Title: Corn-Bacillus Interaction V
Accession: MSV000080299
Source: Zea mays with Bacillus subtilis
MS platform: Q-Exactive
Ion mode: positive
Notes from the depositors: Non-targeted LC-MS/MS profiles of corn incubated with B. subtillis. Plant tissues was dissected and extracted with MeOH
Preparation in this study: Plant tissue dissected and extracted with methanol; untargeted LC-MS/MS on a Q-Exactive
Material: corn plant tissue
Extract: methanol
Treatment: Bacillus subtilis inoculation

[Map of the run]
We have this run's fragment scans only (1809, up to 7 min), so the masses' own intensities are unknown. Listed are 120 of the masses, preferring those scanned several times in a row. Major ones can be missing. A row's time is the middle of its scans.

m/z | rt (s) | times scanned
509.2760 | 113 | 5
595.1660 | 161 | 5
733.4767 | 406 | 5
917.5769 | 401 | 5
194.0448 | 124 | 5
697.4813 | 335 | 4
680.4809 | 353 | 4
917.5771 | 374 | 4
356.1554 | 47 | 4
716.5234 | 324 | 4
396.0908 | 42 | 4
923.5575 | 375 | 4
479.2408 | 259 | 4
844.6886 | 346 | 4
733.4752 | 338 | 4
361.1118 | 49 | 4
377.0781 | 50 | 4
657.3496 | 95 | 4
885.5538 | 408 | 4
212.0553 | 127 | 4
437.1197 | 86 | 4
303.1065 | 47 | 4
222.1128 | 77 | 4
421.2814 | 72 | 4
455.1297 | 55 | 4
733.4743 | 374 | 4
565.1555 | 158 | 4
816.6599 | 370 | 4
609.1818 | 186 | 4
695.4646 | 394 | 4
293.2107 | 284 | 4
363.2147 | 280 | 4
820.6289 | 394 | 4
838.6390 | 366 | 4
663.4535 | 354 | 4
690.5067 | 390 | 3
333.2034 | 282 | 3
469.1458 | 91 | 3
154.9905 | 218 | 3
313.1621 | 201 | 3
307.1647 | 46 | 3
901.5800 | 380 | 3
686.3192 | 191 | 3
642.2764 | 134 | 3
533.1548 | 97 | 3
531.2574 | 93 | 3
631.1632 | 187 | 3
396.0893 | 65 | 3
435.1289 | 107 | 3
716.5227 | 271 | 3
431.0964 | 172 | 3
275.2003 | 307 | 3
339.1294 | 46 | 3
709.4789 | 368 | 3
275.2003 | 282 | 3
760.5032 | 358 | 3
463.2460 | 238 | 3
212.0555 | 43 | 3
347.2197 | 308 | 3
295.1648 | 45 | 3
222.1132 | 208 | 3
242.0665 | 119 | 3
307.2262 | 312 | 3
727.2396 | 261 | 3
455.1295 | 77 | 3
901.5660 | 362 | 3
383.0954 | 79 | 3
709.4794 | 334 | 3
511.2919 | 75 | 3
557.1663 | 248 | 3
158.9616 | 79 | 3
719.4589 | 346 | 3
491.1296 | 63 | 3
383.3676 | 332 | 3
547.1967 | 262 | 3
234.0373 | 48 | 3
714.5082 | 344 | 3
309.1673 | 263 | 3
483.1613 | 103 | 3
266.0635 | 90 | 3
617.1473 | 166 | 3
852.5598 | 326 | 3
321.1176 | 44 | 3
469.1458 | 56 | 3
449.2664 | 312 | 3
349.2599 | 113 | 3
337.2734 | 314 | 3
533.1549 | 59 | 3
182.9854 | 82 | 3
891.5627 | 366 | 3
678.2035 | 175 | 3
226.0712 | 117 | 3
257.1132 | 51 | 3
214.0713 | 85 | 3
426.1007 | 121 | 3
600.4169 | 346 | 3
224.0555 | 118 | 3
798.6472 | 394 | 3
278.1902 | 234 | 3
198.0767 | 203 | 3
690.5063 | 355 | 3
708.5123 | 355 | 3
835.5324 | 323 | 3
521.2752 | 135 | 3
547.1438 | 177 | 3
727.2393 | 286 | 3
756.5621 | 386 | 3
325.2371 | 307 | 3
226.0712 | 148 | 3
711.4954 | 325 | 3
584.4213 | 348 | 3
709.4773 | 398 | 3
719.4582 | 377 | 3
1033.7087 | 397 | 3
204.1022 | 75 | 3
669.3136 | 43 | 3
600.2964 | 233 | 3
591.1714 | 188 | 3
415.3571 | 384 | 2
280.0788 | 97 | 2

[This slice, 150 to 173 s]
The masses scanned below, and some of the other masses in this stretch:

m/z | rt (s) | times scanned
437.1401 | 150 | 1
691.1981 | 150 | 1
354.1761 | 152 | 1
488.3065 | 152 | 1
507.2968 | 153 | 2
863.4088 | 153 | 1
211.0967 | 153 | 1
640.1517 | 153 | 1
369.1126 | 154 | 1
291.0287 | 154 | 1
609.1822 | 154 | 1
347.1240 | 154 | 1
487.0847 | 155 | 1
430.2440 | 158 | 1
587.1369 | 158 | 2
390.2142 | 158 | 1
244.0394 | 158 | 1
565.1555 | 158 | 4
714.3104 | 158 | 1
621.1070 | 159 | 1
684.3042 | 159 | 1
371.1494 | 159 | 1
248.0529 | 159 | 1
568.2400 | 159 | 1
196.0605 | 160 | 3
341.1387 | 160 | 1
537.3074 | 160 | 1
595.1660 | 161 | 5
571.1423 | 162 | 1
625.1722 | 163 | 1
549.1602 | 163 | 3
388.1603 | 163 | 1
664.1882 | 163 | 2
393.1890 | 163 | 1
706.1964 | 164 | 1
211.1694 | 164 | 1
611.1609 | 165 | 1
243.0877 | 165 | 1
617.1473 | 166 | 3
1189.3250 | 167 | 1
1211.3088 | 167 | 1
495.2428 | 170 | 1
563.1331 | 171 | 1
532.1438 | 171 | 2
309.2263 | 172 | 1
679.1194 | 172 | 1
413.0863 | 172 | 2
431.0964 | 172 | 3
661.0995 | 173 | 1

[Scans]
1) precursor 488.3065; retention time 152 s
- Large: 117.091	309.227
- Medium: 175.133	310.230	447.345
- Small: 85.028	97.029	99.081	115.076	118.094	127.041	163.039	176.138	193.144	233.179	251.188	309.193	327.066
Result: Likely formula C21H42O11 ([M+NH4]+, ion C21H46NO11+).
Assigned peaks:
- 85.028: C4H5O2+
- 97.029: C5H5O2+
- 117.091: C6H13O2+
- 163.039: C9H7O3+
- 175.133: C9H19O3+
- 193.144: C9H21O4+
- 309.227: C15H33O6+
Chance of each structure for C21H42O11 [M+NH4]+:
- CC(O)COC(C)COC(C)COC(C)COC(C)COC1OC(CO)C(O)C(O)C1O (in silico), p=0.07
- CC(CO)OCC(C)OCC(C)OCC(C)OCC(C)OC1OC(CO)C(O)C(O)C1O (in silico), p=0.06
- other, p=0.87

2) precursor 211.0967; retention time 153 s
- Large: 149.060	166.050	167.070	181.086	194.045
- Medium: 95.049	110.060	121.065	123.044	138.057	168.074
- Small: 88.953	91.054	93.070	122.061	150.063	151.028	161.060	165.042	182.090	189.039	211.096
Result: The ion is C11H15O4+.
Assigned peaks:
- 91.054: C7H7+
- 93.070: C7H9+
- 95.049: C6H7O+
- 121.065: C8H9O+
- 123.044: C7H7O2+
- 149.060: C9H9O2+
- 161.060: C10H9O2+
- 167.070: C9H11O3+
- 181.086: C10H13O3+
- 211.096: precursor

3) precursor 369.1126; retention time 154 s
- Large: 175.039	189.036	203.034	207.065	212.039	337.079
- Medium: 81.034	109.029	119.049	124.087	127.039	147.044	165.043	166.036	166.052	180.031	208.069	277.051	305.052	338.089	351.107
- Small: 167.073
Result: Small ions: 109.029 C6H5O2+, 81.034 C5H5O+. No formula scored well. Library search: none.

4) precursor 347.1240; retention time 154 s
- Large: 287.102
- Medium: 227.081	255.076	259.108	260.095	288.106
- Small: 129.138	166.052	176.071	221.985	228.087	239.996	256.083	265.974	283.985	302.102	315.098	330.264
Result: Likely formula C17H18N2O6 ([M+H]+, ion C17H19N2O6+).
Assigned peaks:
- 227.081: C13H11N2O2+
- 255.076: C14H11N2O3+
- 256.083: C11H14NO6+
- 259.108: C14H15N2O3+
- 287.102: C15H15N2O4+

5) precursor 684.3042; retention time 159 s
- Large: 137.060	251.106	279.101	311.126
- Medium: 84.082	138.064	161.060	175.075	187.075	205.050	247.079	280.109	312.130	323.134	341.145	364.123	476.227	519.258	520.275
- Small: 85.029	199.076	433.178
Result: Small ions: 85.029 C4H5O2+, 84.082 C5H10N+. No formula scored well. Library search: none.

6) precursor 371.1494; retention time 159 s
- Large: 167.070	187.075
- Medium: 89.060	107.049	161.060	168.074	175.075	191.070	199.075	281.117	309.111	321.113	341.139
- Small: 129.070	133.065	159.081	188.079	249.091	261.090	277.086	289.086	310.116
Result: Best ion formula, uncertain: C21H23O6+.
Assigned peaks:
- 107.049: C7H7O+
- 129.070: C10H9+
- 133.065: C9H9O+
- 159.081: C11H11O+
- 161.060: C10H9O2+
- 167.070: C9H11O3+
- 175.075: C11H11O2+
- 187.075: C12H11O2+
- 191.070: C11H11O3+
- 199.075: C13H11O2+
- 249.091: C17H13O2+
- 261.090: C18H13O2+
- 277.086: C18H13O3+
- 281.117: C18H17O3+
- 289.086: C19H13O3+
- 309.111: C19H17O4+
- 321.113: C20H17O4+
- 341.139: C20H21O5+

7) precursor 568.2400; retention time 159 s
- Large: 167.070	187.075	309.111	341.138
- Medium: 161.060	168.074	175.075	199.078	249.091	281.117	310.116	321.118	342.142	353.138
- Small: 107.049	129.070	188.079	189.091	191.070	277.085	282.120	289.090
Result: Likely formula C27H34O12 ([M+NH4]+, ion C27H38NO12+). Likely class: 2-arylbenzofuran flavonoids.
Assigned peaks:
- 107.049: C7H7O+
- 129.070: C10H9+
- 161.060: C10H9O2+
- 167.070: C9H11O3+
- 175.075: C11H11O2+
- 187.075: C12H11O2+
- 189.091: C12H13O2+
- 191.070: C11H11O3+
- 249.091: C17H13O2+
- 277.085: C18H13O3+
- 281.117: C18H17O3+
- 309.111: C19H17O4+
- 321.118: C13H21O9+
- 341.138: C20H21O5+
Chance of each structure for C27H34O12 [M+NH4]+:
- COc1cc(C2Oc3c(OC)cc(C=CCOC4OC(CO)C(O)C(O)C4O)cc3C2CO)cc(OC)c1O (in silico), p=0.13
- Scorzonoside, COc1cc(C2Oc3c(OC)cc(C=CCO)cc3C2CO)cc(OC)c1OC1OC(CO)C(O)C(O)C1O, p=0.07
- other, p=0.80

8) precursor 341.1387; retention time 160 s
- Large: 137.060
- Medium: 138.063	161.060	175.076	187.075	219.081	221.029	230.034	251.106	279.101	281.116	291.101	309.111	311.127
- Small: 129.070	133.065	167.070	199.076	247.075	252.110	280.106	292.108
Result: The ion is C20H21O5+.
Assigned peaks:
- 129.070: C10H9+
- 133.065: C9H9O+
- 137.060: C8H9O2+
- 161.060: C10H9O2+
- 167.070: C9H11O3+
- 175.076: C11H11O2+
- 187.075: C12H11O2+
- 199.076: C13H11O2+
- 219.081: C16H11O+
- 247.075: C17H11O2+
- 251.106: C17H15O2+
- 279.101: C18H15O3+
- 281.116: C18H17O3+
- 291.101: C19H15O3+
- 309.111: C19H17O4+
- 311.127: C19H19O4+

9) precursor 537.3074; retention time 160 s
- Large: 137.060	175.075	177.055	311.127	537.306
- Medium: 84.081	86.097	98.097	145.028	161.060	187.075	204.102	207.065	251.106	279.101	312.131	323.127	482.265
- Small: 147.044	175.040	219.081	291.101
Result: Small ions: 98.097 C6H12N+, 86.097 C5H12N+, 84.081 C5H10N+. No formula scored well. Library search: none.

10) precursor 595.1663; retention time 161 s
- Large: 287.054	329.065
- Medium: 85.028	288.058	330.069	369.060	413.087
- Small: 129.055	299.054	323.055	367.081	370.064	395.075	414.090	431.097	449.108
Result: The ion is C27H31O15+.
Assigned peaks:
- 85.028: C4H5O2+
- 287.054: C15H11O6+
- 299.054: C16H11O6+
- 329.065: C17H13O7+
- 369.060: C19H13O8+
- 413.087: C21H17O9+
- 431.097: C21H19O10+
- 449.108: C21H21O11+

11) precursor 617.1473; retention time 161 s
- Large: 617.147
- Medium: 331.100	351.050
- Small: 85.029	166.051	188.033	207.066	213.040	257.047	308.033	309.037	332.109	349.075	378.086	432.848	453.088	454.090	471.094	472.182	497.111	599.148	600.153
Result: kaempferol-3-O-rutinoside, CC1OC(OCC2OC(Oc3c(-c4ccc(O)cc4)oc4cc(O)cc(O)c4c3=O)C(O)C(O)C2O)C(O)C(O)C1O or a close isomer (C27H30O15, [M+Na]+).
Assigned peaks:
- 85.029: C4H5O2+
- 207.066: C11H11O4+
- 213.040: C9H9O6+
- 309.037: C15H10NaO6+
- 331.100: C12H20NaO9+
- 351.050: C19H11O7+
- 471.094: C23H19O11+
- 617.147: precursor
Chance of each structure for C27H30O15 [M+Na]+:
- kaempferol-3-O-rutinoside, CC1OC(OCC2OC(Oc3c(-c4ccc(O)cc4)oc4cc(O)cc(O)c4c3=O)C(O)C(O)C2O)C(O)C(O)C1O, p=0.39
- CC1OC(OCC2OC(Oc3c(-c4ccc(O)c(O)c4)oc4cccc(O)c4c3=O)C(O)C(O)C2O)C(O)C(O)C1O, p=0.08
- Datiscetin-3-O-rutinoside, CC1OC(OCC2OC(Oc3c(-c4ccccc4O)oc4cc(O)cc(O)c4c3=O)C(O)C(O)C2O)C(O)C(O)C1O, p=0.06
- CC1OC(OCC2OC(Oc3c(-c4cccc(O)c4)oc4cc(O)cc(O)c4c3=O)C(O)C(O)C2O)C(O)C(O)C1O, p=0.03
- other, p=0.44

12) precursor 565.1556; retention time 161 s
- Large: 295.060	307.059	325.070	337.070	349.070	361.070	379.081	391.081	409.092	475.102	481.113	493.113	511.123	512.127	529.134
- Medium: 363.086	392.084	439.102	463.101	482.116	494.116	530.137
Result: Schaftoside, O=c1cc(-c2ccc(O)cc2)oc2c(C3OCC(O)C(O)C3O)c(O)c(C3OC(CO)C(O)C(O)C3O)c(O)c12 or a close isomer (C26H28O14, [M+H]+).
Assigned peaks:
- 295.060: C17H11O5+
- 307.059: C18H11O5+
- 325.070: C18H13O6+
- 337.070: C19H13O6+
- 439.102: C23H19O9+
- 463.101: C25H19O9+
- 475.102: C26H19O9+
- 481.113: C25H21O10+
- 493.113: C26H21O10+
- 511.123: C26H23O11+
- 529.134: C26H25O12+
Chance of each structure for C26H28O14 [M+H]+:
- Schaftoside, O=c1cc(-c2ccc(O)cc2)oc2c(C3OCC(O)C(O)C3O)c(O)c(C3OC(CO)C(O)C(O)C3O)c(O)c12, p=0.12
- Isoschaftoside, O=c1cc(-c2ccc(O)cc2)oc2c(C3OC(CO)C(O)C(O)C3O)c(O)c(C3OCC(O)C(O)C3O)c(O)c12, p=0.08
- O=c1c(C2OCC(O)C(O)C2O)c(-c2ccc(O)cc2)oc2cc(O)c(C3OC(CO)C(O)C(O)C3O)c(O)c12, p=0.04
- other, p=0.76

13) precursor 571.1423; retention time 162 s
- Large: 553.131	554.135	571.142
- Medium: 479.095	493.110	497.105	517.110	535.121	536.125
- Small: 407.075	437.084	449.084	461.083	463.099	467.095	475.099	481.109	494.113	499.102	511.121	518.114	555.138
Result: Tentatively Chrysin 6-C-glucoside 8-C-arabinoside, O=c1cc(-c2ccccc2)oc2c(C3OCC(O)C(O)C3O)c(O)c(C3OC(CO)C(O)C(O)C3O)c(O)c12 or a related isomer (C26H28O13, [M+Na]+). Likely class: Flavonoids.
Assigned peaks:
- 449.084: C22H18NaO9+
- 463.099: C23H20NaO9+
- 479.095: C23H20NaO10+
- 481.109: C23H22NaO10+
- 493.110: C24H22NaO10+
- 511.121: C24H24NaO11+
- 553.131: C26H26NaO12+
- 571.142: precursor

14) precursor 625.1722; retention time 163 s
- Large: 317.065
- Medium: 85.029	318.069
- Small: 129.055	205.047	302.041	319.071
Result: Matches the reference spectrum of isorhamnetin-3-O-rutinoside. Formula C28H32O16, ion [M+H]+, structure COc1cc(-c2oc3cc(O)cc(O)c3c(=O)c2OC2OC(COC3OC(C)C(O)C(O)C3O)C(O)C(O)C2O)ccc1O. The spectrum does not separate it from Isorhamnetin 3-O-neohesperidoside (COc1cc(-c2oc3cc(O)cc(O)c3c(=O)c2OC2OC(CO)C(O)C(O)C2OC2OC(C)C(O)C(O)C2O)ccc1O).
Assigned peaks:
- 85.029: C4H5O2+
- 129.055: C6H9O3+
- 317.065: C16H13O7+

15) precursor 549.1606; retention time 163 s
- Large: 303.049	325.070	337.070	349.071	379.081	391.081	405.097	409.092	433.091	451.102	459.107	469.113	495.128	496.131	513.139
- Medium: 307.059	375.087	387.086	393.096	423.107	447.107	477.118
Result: Appears at about the same time as scan 13, and the two masses fit one molecule, C26H28O13, as [M+Na]+ there and [M+H]+ here. That would make the ion C26H29O13+.
Assigned peaks:
- 303.049: C15H11O7+
- 307.059: C18H11O5+
- 325.070: C18H13O6+
- 337.070: C19H13O6+
- 387.086: C23H15O6+
- 405.097: C23H17O7+
- 423.107: C23H19O8+
- 433.091: C24H17O8+
- 447.107: C25H19O8+
- 451.102: C24H19O9+
- 459.107: C26H19O8+
- 469.113: C24H21O10+
- 477.118: C26H21O9+
- 495.128: C26H23O10+
- 513.139: C26H25O11+
Chance of each structure for C26H28O13 [M+H]+:
- CC1OC(c2c(O)c(C3OCC(O)C(O)C3O)c3oc(-c4ccc(O)cc4)cc(=O)c3c2O)C(O)C(O)C1O (in silico), p=0.08
- CC1OC(c2c(O)c(C3OCC(O)C(O)C3O)c(O)c3c(=O)cc(-c4ccc(O)cc4)oc23)C(O)C(O)C1O (in silico), p=0.04
- other, p=0.88

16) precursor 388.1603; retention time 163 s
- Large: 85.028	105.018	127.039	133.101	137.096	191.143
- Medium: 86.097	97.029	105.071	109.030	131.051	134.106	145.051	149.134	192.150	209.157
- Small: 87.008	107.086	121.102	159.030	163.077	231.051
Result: Likely formula C17H22O9 ([M+NH4]+, ion C17H26NO9+).
Assigned peaks:
- 85.028: C4H5O2+
- 87.008: C3H3O3+
- 97.029: C5H5O2+
- 105.018: C3H5O4+
- 107.086: C8H11+
- 127.039: C6H7O3+
- 133.101: C10H13+
- 137.096: C9H13O+
- 191.143: C13H19O+
- 231.051: C9H11O7+
Chance of each structure for C17H22O9 [M+NH4]+:
- O=C(O)CC(=O)OCC1OC(OCCc2ccccc2)C(O)C(O)C1O (in silico), p=0.11
- other, p=0.89

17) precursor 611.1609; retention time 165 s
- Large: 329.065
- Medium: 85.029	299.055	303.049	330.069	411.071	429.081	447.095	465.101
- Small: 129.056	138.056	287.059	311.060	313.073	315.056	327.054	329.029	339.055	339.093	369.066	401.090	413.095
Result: The ion is C27H31O16+. Likely class: Flavonoids.
Assigned peaks:
- 85.029: C4H5O2+
- 299.055: C16H11O6+
- 303.049: C15H11O7+
- 311.060: C10H15O11+
- 315.056: C9H15O12+
- 329.029: C16H9O8+
- 329.065: C17H13O7+
- 339.055: C11H15O12+
- 339.093: C12H19O11+
- 369.066: C12H17O13+
- 429.081: C21H17O10+
- 447.095: C21H19O11+
- 465.101: C21H21O12+

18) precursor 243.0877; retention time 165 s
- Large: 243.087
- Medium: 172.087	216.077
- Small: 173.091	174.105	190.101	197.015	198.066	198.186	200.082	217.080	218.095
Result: lumichrome, C12H10N4O2, [M+H]+, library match (level 2). SMILES Cc1cc2nc3c(=O)[nH]c(=O)[nH]c3nc2cc1C No standard was run, so an isomer is possible.
Assigned peaks:
- 172.087: C10H10N3+
- 198.066: C11H8N3O+
- 200.082: C11H10N3O+
- 216.077: C11H10N3O2+
- 243.087: precursor

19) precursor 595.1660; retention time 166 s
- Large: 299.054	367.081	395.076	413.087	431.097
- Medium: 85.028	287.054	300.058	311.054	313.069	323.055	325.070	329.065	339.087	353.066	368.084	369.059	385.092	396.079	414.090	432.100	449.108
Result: The ion is C27H31O15+.
Assigned peaks:
- 85.028: C4H5O2+
- 287.054: C15H11O6+
- 299.054: C16H11O6+
- 311.054: C17H11O6+
- 313.069: C17H13O6+
- 323.055: C18H11O6+
- 325.070: C18H13O6+
- 329.065: C17H13O7+
- 339.087: C19H15O6+
- 353.066: C19H13O7+
- 367.081: C20H15O7+
- 369.059: C19H13O8+
- 385.092: C20H17O8+
- 413.087: C21H17O9+
- 431.097: C21H19O10+
- 449.108: C21H21O11+

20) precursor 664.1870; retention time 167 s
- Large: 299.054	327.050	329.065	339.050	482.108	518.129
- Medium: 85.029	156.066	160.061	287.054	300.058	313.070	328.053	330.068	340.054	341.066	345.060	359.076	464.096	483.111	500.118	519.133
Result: Likely formula C30H33NO16 ([M+H]+, ion C30H34NO16+).
Assigned peaks:
- 85.029: C4H5O2+
- 156.066: C7H10NO3+
- 160.061: C6H10NO4+
- 287.054: C15H11O6+
- 299.054: C16H11O6+
- 313.070: C17H13O6+
- 327.050: C17H11O7+
- 329.065: C17H13O7+
- 339.050: C18H11O7+
- 341.066: C18H13O7+
- 345.060: C17H13O8+
- 359.076: C18H15O8+
- 464.096: C21H20O12+•
- 482.108: C24H20NO10+
- 500.118: C24H22NO11+
- 518.129: C24H24NO12+

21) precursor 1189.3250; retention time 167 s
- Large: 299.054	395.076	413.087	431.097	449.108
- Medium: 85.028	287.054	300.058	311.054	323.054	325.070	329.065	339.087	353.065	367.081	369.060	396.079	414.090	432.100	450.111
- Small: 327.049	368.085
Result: The ion is C54H61O30+.
Assigned peaks:
- 85.028: C4H5O2+
- 287.054: C15H11O6+
- 299.054: C16H11O6+
- 311.054: C17H11O6+
- 323.054: C18H11O6+
- 325.070: C18H13O6+
- 327.049: C17H11O7+
- 329.065: C17H13O7+
- 339.087: C19H15O6+
- 353.065: C19H13O7+
- 367.081: C20H15O7+
- 369.060: C19H13O8+
- 395.076: C21H15O8+
- 413.087: C21H17O9+
- 431.097: C21H19O10+
- 449.108: C21H21O11+

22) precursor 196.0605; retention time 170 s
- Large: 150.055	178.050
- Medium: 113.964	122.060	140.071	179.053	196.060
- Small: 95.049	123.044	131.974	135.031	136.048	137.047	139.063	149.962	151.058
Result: Likely formula C9H9NO4 ([M+H]+, ion C9H10NO4+).
Assigned peaks:
- 122.060: C7H8NO+
- 123.044: C7H7O2+
- 140.071: C7H10NO2+
- 150.055: C8H8NO2+
- 178.050: C9H8NO3+
- 196.060: precursor
Chance of each structure for C9H9NO4 [M+H]+:
- 2-Hydroxy-7-methoxy-2H-1,4-benzoxazin-3(4H)-one, COc1ccc2c(c1)OC(O)C(=O)N2, p=0.42
- other, p=0.58

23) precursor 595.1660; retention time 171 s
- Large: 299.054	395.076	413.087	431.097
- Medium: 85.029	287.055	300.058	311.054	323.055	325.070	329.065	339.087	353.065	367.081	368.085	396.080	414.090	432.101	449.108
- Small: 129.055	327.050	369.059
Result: The ion is C27H31O15+.
Assigned peaks:
- 85.029: C4H5O2+
- 129.055: C6H9O3+
- 287.055: C15H11O6+
- 299.054: C16H11O6+
- 311.054: C17H11O6+
- 323.055: C18H11O6+
- 325.070: C18H13O6+
- 327.050: C17H11O7+
- 329.065: C17H13O7+
- 339.087: C19H15O6+
- 353.065: C19H13O7+
- 367.081: C20H15O7+
- 369.059: C19H13O8+
- 413.087: C21H17O9+
- 431.097: C21H19O10+
- 449.108: C21H21O11+

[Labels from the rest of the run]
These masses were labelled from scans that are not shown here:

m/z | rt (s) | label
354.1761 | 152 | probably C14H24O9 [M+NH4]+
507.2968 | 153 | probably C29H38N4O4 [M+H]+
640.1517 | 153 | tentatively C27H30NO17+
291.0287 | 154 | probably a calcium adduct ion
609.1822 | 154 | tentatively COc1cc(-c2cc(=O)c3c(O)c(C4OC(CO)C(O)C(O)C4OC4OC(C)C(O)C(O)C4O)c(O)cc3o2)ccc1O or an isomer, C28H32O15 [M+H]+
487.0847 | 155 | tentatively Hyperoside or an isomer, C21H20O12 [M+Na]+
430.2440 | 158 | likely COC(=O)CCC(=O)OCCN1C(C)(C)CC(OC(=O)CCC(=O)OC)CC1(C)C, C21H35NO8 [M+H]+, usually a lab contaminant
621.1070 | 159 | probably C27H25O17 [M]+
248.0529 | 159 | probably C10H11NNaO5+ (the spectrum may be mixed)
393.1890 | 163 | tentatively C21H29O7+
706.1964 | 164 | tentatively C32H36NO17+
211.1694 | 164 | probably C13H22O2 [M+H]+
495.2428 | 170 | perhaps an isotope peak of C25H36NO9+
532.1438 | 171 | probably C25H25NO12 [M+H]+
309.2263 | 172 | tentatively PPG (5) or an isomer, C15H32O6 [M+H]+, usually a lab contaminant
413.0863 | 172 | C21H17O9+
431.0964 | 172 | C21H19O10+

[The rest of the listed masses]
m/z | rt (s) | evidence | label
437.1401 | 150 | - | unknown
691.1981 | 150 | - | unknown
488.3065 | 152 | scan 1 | probably C21H42O11 [M+NH4]+
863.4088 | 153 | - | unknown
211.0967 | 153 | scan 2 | C11H15O4+
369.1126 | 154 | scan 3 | unknown
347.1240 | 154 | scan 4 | probably C17H18N2O6 [M+H]+
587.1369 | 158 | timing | probably [M+Na]+ of the molecule that gives 565.1555 (Schaftoside or an isomer)
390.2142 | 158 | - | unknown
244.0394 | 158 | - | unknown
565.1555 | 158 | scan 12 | Schaftoside or an isomer, C26H28O14 [M+H]+
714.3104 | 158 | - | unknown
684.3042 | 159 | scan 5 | unknown
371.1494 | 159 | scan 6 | tentatively C21H23O6+
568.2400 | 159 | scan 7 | probably C27H34O12 [M+NH4]+
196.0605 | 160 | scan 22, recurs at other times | probably C9H9NO4 [M+H]+ (perhaps background, or a peak's tail)
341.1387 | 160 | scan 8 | C20H21O5+
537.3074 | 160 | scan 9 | unknown
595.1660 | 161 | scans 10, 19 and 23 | C27H31O15+
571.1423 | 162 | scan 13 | tentatively Chrysin 6-C-glucoside 8-C-arabinoside or an isomer, C26H28O13 [M+Na]+
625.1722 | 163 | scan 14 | putatively isorhamnetin-3-O-rutinoside or an isomer, C28H32O16 [M+H]+
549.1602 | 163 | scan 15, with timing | probably [M+H]+ of the molecule that gives 571.1423 (tentatively Chrysin 6-C-glucoside 8-C-arabinoside or an isomer)
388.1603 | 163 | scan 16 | probably C17H22O9 [M+NH4]+
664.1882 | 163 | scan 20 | probably C30H33NO16 [M+H]+
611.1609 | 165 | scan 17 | C27H31O16+
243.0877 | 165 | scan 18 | putatively lumichrome, C12H10N4O2 [M+H]+
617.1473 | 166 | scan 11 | kaempferol-3-O-rutinoside or an isomer, C27H30O15 [M+Na]+
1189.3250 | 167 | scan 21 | C54H61O30+
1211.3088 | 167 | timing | probably [2M+Na]+ of the molecule that gives 617.1473 (kaempferol-3-O-rutinoside or an isomer)
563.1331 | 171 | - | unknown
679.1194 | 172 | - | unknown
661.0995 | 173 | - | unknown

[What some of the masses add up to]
- At 158 s, 2 masses probably come from one molecule, Schaftoside or an isomer (C26H28O14): 565.1555 [M+H]+ and 587.1369 [M+Na]+.
- At 162 s, 2 masses probably come from one molecule, tentatively Chrysin 6-C-glucoside 8-C-arabinoside or an isomer (C26H28O13): 571.1423 [M+Na]+ and 549.1602 [M+H]+.
- At 166 s, 2 masses probably come from one molecule, kaempferol-3-O-rutinoside or an isomer (C27H30O15): 617.1473 [M+Na]+ and 1211.3088 [2M+Na]+.